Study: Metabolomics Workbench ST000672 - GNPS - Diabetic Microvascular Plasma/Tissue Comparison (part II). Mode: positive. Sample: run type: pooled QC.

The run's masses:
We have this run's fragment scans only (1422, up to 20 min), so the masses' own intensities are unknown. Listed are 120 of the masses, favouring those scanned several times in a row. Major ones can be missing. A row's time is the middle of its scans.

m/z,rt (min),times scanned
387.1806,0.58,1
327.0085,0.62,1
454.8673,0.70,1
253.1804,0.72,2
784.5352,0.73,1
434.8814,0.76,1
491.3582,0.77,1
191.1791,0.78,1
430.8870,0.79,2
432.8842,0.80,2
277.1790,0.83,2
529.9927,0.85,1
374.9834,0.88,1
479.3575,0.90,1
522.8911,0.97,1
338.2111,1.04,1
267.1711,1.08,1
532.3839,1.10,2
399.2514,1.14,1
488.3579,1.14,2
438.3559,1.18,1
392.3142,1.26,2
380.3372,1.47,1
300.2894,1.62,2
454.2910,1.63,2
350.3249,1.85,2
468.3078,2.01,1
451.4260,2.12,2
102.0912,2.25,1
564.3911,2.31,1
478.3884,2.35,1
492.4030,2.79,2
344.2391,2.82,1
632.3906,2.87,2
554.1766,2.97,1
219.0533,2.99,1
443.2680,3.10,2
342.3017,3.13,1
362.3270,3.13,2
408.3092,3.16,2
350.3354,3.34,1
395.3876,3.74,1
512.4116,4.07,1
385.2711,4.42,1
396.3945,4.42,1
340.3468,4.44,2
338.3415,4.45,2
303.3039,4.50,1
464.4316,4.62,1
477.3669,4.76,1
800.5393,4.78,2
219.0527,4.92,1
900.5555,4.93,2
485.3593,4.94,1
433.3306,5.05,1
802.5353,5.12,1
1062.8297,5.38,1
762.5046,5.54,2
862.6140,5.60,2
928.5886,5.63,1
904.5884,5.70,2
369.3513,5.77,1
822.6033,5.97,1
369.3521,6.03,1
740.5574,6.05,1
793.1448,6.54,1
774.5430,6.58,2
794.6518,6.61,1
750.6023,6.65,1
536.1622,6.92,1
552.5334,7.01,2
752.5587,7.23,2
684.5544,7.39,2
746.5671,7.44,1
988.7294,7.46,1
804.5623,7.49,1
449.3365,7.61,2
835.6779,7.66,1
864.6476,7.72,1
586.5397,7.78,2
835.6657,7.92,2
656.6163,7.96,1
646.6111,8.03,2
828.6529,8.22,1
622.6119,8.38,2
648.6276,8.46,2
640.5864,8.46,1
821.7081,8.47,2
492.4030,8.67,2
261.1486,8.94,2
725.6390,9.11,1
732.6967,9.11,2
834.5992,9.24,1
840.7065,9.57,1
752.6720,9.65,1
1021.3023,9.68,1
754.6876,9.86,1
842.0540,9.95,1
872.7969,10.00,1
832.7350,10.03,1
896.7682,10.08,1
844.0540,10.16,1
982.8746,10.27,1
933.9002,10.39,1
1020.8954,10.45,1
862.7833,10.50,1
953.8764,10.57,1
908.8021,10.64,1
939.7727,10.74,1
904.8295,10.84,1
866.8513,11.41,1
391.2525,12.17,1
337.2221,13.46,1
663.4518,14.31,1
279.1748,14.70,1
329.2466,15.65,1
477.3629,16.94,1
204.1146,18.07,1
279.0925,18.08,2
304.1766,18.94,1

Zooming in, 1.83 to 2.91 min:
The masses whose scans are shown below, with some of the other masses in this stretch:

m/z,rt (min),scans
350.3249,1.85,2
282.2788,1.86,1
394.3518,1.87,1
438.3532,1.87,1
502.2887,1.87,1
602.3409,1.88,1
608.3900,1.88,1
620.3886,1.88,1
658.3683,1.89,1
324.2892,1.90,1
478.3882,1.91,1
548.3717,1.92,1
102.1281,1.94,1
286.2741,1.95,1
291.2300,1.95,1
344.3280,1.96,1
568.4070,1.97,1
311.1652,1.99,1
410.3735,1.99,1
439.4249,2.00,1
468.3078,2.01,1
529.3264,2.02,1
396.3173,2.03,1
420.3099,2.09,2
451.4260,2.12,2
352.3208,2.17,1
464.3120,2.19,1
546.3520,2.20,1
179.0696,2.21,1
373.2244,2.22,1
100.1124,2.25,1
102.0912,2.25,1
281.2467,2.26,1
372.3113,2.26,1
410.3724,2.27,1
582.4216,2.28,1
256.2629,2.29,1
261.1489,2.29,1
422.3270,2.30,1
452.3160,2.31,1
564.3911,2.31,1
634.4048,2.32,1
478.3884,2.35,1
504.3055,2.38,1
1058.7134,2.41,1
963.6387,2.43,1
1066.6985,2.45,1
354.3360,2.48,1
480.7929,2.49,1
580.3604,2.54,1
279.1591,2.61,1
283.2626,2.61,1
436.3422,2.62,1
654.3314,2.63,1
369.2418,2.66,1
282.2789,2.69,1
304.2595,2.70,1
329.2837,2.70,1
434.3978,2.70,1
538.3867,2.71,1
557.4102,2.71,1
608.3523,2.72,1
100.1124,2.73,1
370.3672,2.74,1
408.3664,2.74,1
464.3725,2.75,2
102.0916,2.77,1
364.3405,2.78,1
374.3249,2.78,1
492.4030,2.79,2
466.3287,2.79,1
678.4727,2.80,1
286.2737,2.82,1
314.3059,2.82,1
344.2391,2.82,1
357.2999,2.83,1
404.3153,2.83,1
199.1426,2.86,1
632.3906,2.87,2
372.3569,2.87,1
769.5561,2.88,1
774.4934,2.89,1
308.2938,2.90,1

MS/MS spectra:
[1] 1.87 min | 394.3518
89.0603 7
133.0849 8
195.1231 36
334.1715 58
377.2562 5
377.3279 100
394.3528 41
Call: Likely formula C21H44O5 ([M+NH4]+, ion C21H48NO5+). Likely class: Organooxygen compounds.
Chance of each structure for C21H44O5 [M+NH4]+:
  2-[2-[2-(2-tridecoxyethoxy)ethoxy]ethoxy]ethanol, CCCCCCCCCCCCCOCCOCCOCCOCCO 46%
  2-[2-[2-[2-(11-methyldodecoxy)ethoxy]ethoxy]ethoxy]ethanol, CC(C)CCCCCCCCCCOCCOCCOCCOCCO 8%
  not listed 46%
Annotated peaks:
  m/z 394.3528 precursor
  m/z 377.3279 C21H45O5+
  m/z 195.1231 C8H19O5+

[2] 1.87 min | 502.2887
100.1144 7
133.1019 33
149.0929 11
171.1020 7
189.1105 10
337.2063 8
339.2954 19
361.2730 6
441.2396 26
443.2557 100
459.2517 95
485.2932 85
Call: Tentatively the lipid LPE 18:1 (C23H46NO7P, [M+Na]+).
Annotated peaks:
  m/z 459.2517 C21H41NaO7P+
  m/z 441.2396 C21H39NaO6P+
  m/z 361.2730 C21H38NaO3+
  m/z 171.1020 C9H15O3+
  m/z 149.0929 C8H14NaO+
  m/z 133.1019 C10H13+

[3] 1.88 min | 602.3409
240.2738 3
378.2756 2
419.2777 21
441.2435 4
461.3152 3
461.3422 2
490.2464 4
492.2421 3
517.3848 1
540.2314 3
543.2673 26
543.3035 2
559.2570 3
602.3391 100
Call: Tentatively the lipid PC 20:1;O (C28H54NO9P, [M+Na]+).
Annotated peaks:
  m/z 602.3391 precursor
  m/z 543.3035 C26H49NaO8P+
  m/z 543.2673 C25H45NaO9P+
  m/z 461.3422 C25H50O5P+
  m/z 461.3152 C26H47NaO3P+
  m/z 378.2756 C19H41NO4P+

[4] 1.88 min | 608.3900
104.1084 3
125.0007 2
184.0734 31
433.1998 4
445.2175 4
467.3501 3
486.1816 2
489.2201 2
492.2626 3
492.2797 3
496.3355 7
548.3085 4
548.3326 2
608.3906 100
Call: Best ion formula, uncertain: C30H59NO9P+. Likely class: Glycerophospholipids.
Annotated peaks:
  m/z 608.3906 precursor
  m/z 548.3326 C27H51NO8P+
  m/z 548.3085 C27H49O9P+•
  m/z 467.3501 C24H52O6P+
  m/z 184.0734 C5H15NO4P+
  m/z 125.0007 C2H6O4P+

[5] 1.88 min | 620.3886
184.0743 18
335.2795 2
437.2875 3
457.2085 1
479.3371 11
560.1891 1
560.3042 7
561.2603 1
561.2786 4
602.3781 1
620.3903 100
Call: Best ion formula, uncertain: C31H59NO9P+.
Annotated peaks:
  m/z 620.3903 precursor
  m/z 602.3781 C31H57NO8P+
  m/z 479.3371 C28H47O6+
  m/z 437.2875 C25H41O6+
  m/z 335.2795 C18H39O5+
  m/z 184.0743 C5H15NO4P+

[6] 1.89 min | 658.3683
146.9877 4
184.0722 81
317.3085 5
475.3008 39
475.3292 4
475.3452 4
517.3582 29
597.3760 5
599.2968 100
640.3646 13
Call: Best ion formula, uncertain: C31H58NNaO10P+.
Annotated peaks:
  m/z 599.2968 C28H49NaO10P+
  m/z 475.3452 C29H47O5+

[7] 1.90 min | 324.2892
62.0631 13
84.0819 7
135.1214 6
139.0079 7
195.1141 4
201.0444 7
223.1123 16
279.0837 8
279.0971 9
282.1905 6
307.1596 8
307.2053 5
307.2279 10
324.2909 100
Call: Composition C20H38NO2+; not identified further.

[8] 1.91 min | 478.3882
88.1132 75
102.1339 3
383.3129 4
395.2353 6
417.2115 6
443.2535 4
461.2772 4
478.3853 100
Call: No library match. Candidate ion formulas, none certain: C29H52NO4+, score 0.24. Small ions: 88.1132 C5H14N+.

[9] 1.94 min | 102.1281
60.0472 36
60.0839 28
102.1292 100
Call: Best ion formula, uncertain: C6H16N+.

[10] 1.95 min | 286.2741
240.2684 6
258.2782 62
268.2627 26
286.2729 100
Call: Likely formula C17H35NO2 ([M+H]+, ion C17H36NO2+).
Annotated peaks:
  m/z 286.2729 precursor
  m/z 268.2627 C17H34NO+
  m/z 258.2782 C16H36NO+
  m/z 240.2684 C16H34N+

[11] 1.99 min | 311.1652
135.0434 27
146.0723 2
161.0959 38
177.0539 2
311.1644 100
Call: [M+H]+ of C20H22O3; best candidate, uncertain: Avobenzone, COc1ccc(C(=O)CC(=O)c2ccc(C(C)(C)C)cc2)cc1. A better scan would help confirm this.
Chance of each structure for C20H22O3 [M+H]+:
  Avobenzone, COc1ccc(C(=O)CC(=O)c2ccc(C(C)(C)C)cc2)cc1 58%
  not listed 42%
Annotated peaks:
  m/z 311.1644 precursor
  m/z 177.0539 C10H9O3+
  m/z 161.0959 C11H13O+
  m/z 135.0434 C8H7O2+

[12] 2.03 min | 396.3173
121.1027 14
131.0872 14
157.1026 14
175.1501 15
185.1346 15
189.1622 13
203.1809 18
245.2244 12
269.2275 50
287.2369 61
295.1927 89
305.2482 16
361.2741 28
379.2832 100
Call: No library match. Formula: undetermined.

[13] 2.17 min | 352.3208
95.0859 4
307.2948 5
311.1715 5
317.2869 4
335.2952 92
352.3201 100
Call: Composition C22H42NO2+; not identified further.
Annotated peaks:
  m/z 352.3201 precursor
  m/z 335.2952 C22H39O2+
  m/z 95.0859 C7H11+

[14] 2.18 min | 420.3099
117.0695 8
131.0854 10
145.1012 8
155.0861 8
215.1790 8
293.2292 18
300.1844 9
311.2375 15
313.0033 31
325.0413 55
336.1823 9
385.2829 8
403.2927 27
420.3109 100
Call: Best ion formula, uncertain: C25H42NO4+.

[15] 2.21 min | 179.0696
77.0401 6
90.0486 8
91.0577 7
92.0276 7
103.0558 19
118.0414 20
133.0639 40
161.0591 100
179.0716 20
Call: 4-Methoxycinnamic acid, C10H10O3, [M+H]+, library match (level 2). SMILES COc1ccc(C=CC(=O)O)cc1. Compound class: Phenylpropanoids and polyketides / Cinnamic acids and derivatives.
Annotated peaks:
  m/z 179.0716 precursor
  m/z 161.0591 C10H9O2+
  m/z 133.0639 C9H9O+
  m/z 118.0414 C8H6O+•

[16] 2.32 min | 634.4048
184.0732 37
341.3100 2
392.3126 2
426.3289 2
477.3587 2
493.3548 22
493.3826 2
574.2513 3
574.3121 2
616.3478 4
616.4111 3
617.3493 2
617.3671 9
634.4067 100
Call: Best ion formula, uncertain: C32H61NO9P+. Likely class: Glycerophospholipids.
Annotated peaks:
  m/z 634.4067 precursor
  m/z 493.3826 C30H54O3P+
  m/z 493.3548 C29H49O6+
  m/z 477.3587 C29H49O5+
  m/z 184.0732 C5H15NO4P+

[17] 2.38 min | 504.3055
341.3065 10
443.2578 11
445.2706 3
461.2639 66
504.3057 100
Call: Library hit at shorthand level: LPE 18:0 | C23H48NO7P | [M+Na]+. The spectrum gives chain length, not branching or attachment site.
Annotated peaks:
  m/z 504.3057 precursor
  m/z 461.2639 C21H43NaO7P+
  m/z 341.3065 C21H41O3+

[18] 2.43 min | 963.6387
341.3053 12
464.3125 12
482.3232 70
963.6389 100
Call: Elutes with scan 17, and together they fit one molecule, C23H48NO7P, as [M+Na]+ there and [2M+H]+ here. So this ion is probably C46H97N2O14P2+.
Annotated peaks:
  m/z 963.6389 precursor
  m/z 482.3232 C23H49NO7P+
  m/z 464.3125 C23H47NO6P+
  m/z 341.3053 C21H41O3+

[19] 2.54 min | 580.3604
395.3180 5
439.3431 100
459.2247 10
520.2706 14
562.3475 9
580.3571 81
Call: Composition C28H55NO9P+; not identified further. Likely class: Glycerophospholipids.
Annotated peaks:
  m/z 580.3571 precursor
  m/z 562.3475 C28H53NO8P+
  m/z 439.3431 C26H47O5+
  m/z 395.3180 C24H43O4+

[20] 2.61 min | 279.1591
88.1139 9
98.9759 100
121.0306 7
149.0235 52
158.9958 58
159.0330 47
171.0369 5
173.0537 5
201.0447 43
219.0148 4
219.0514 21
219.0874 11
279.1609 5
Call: Best ion formula, uncertain: C16H23O4+. Possibly formed in the source. Some main peaks are unassigned, so the spectrum may be mixed.

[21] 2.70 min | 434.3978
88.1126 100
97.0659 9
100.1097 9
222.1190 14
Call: Best ion formula, uncertain: C28H52NO2+.
Annotated peaks:
  m/z 97.0659 C6H9O+
  m/z 88.1126 C5H14N+

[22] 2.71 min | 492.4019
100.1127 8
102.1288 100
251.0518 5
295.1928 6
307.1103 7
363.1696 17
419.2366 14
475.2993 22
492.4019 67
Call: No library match. Candidate ion formulas, none certain: C30H54NO4+, score 0.10. Small ions: 102.1288 C6H16N+, 100.1127 C6H14N+.

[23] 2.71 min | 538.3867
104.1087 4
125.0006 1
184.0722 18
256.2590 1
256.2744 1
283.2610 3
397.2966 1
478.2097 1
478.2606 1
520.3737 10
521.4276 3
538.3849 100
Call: Probably LPC 19:0, C27H56NO7P, as [M+H]+. A better scan would help confirm this.
Annotated peaks:
  m/z 538.3849 precursor
  m/z 520.3737 C27H55NO6P+
  m/z 125.0006 C2H6O4P+

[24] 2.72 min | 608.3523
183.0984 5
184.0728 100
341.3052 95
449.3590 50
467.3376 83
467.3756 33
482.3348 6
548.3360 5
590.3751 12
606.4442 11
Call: Best ion formula, uncertain: C29H55NO10P+.
Annotated peaks:
  m/z 548.3360 C27H51NO8P+
  m/z 467.3756 C28H51O5+
  m/z 467.3376 C27H47O6+
  m/z 341.3052 C21H41O3+
  m/z 184.0728 C5H15NO4P+

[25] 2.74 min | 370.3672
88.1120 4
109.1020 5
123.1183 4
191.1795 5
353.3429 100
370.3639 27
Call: Likely formula C23H44O2 ([M+NH4]+, ion C23H48NO2+).
Annotated peaks:
  m/z 370.3639 precursor
  m/z 353.3429 C23H45O2+
  m/z 191.1795 C14H23+
  m/z 109.1020 C8H13+

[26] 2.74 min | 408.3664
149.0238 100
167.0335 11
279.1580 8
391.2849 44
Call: Composition C22H50NO5+; not identified further. A better scan would help confirm this.

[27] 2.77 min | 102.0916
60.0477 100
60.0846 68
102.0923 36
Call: Best ion formula, uncertain: C5H12NO+.

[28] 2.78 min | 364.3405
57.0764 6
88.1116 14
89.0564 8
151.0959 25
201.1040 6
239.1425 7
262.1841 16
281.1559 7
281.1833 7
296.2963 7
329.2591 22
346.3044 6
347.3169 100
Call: Likely formula C20H42O4 ([M+NH4]+, ion C20H46NO4+). A better scan would help confirm this.
Chance of each structure for C20H42O4 [M+NH4]+:
  2-[2-(2-tetradecoxyethoxy)ethoxy]ethanol, CCCCCCCCCCCCCCOCCOCCOCCO 29%
  2-[2-(2-tetradecan-2-yloxyethoxy)ethoxy]ethanol, CCCCCCCCCCCCC(C)OCCOCCOCCO 8%
  not listed 63%
Annotated peaks:
  m/z 347.3169 C20H43O4+
  m/z 296.2963 C19H38NO+
  m/z 151.0959 C6H15O4+

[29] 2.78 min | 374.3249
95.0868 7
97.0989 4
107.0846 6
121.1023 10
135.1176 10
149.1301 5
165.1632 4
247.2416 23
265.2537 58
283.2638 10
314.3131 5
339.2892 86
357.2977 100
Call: Composition C21H44NO4+; not identified further.
Annotated peaks:
  m/z 339.2892 C21H39O3+
  m/z 283.2638 C18H35O2+
  m/z 265.2537 C18H33O+
  m/z 247.2416 C18H31+
  m/z 165.1632 C12H21+
  m/z 135.1176 C10H15+
  m/z 121.1023 C9H13+
  m/z 107.0846 C8H11+

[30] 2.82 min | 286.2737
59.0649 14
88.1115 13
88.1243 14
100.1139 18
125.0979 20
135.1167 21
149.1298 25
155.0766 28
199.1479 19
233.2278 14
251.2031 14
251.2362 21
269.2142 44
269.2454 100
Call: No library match. Formula: undetermined. Mass differences fit H2O + NH3 to 251.2362. Small ions: 88.1115 C5H14N+.

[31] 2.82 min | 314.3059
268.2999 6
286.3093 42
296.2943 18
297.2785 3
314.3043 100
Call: Likely formula C19H39NO2 ([M+H]+, ion C19H40NO2+).
Annotated peaks:
  m/z 314.3043 precursor
  m/z 297.2785 C19H37O2+
  m/z 296.2943 C19H38NO+
  m/z 286.3093 C18H40NO+
  m/z 268.2999 C18H38N+

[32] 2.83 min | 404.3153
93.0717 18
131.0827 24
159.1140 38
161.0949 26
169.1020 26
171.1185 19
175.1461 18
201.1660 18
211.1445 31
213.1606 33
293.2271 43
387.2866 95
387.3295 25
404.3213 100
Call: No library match. Formula: undetermined. Small ions: 169.1020 C13H13+.

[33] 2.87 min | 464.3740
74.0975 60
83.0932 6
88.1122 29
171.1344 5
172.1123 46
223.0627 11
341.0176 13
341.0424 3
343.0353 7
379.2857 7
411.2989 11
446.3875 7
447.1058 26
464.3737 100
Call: Best ion formula, uncertain: C28H50NO4+. A better scan would help confirm this.
Annotated peaks:
  m/z 464.3737 precursor
  m/z 379.2857 C23H39O4+
  m/z 172.1123 C12H14N+
  m/z 88.1122 C5H14N+
  m/z 74.0975 C4H12N+

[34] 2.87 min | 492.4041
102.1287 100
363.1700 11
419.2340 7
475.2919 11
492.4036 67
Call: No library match. Candidate ion formulas, none certain: C30H54NO4+, score 0.25. Small ions: 102.1287 C6H16N+.

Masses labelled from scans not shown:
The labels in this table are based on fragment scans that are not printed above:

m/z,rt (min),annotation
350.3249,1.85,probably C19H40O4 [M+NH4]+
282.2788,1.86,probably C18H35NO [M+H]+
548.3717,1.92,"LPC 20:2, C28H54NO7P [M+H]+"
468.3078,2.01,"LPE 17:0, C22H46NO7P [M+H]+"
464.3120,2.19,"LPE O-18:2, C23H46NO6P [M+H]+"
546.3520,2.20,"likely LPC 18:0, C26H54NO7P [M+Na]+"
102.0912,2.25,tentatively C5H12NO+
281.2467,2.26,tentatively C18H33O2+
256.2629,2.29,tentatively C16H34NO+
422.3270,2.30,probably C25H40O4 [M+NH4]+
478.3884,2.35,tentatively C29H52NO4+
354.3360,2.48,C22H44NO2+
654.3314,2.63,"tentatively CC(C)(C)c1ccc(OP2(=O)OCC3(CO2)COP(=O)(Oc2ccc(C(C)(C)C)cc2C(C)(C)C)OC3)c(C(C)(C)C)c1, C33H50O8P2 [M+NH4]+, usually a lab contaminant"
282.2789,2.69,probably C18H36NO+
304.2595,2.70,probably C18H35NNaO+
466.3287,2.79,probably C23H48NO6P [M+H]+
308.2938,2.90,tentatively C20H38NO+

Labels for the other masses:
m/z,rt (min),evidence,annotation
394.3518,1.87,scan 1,probably C21H44O5 [M+NH4]+
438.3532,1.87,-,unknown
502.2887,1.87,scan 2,"tentatively LPE 18:1, C23H46NO7P [M+Na]+"
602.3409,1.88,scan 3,"tentatively PC 20:1;O, C28H54NO9P [M+Na]+"
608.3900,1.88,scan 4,tentatively C30H59NO9P+
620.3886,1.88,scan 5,tentatively C31H59NO9P+
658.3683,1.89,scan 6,tentatively C31H58NNaO10P+
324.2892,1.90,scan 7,probably C20H38NO2+
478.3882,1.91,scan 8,unknown
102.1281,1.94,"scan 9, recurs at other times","tentatively C6H16N+ (perhaps background, or a peak's tail)"
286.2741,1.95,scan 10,probably C17H35NO2 [M+H]+
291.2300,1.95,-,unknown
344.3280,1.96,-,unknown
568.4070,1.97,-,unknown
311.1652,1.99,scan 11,"tentatively Avobenzone, C20H22O3 [M+H]+"
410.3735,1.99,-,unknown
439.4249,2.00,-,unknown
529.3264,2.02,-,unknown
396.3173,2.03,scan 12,unknown
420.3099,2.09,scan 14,tentatively C25H42NO4+
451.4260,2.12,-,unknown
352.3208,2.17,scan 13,C22H42NO2+
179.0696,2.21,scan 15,"putatively 4-Methoxycinnamic acid, C10H10O3 [M+H]+"
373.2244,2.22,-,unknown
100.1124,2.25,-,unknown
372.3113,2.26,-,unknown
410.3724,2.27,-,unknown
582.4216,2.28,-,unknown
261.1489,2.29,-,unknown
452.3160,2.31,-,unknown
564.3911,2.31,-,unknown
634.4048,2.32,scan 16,tentatively C32H61NO9P+
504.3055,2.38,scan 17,"putatively LPE 18:0, C23H48NO7P [M+Na]+"
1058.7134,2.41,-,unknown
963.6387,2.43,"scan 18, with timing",probably [2M+H]+ of the molecule that gives 504.3055 (putatively LPE 18:0)
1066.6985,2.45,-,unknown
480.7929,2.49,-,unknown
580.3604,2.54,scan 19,C28H55NO9P+
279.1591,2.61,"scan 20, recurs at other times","tentatively C16H23O4+ (the spectrum may be mixed) (perhaps background, or a peak's tail)"
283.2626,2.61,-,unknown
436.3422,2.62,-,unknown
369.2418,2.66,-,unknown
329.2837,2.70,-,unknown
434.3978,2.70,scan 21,tentatively C28H52NO2+
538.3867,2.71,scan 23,"likely LPC 19:0, C27H56NO7P [M+H]+"
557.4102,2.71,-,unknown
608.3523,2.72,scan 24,tentatively C29H55NO10P+
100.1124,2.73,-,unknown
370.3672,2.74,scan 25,probably C23H44O2 [M+NH4]+
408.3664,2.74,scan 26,probably C22H50NO5+
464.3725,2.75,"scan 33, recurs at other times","tentatively C28H50NO4+ (perhaps background, or a peak's tail)"
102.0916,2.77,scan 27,tentatively C5H12NO+
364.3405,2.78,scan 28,probably C20H42O4 [M+NH4]+
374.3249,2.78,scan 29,C21H44NO4+
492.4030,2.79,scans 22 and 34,unknown
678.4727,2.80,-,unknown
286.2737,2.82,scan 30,unknown
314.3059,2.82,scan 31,probably C19H39NO2 [M+H]+
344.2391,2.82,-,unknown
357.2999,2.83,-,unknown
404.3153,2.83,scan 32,unknown
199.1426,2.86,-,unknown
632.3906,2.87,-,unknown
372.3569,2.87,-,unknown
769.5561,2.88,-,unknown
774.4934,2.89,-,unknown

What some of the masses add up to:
- At 2.38 min, 2 masses probably come from one molecule, putatively LPE 18:0 (C23H48NO7P): 504.3055 [M+Na]+ and 963.6387 [2M+H]+.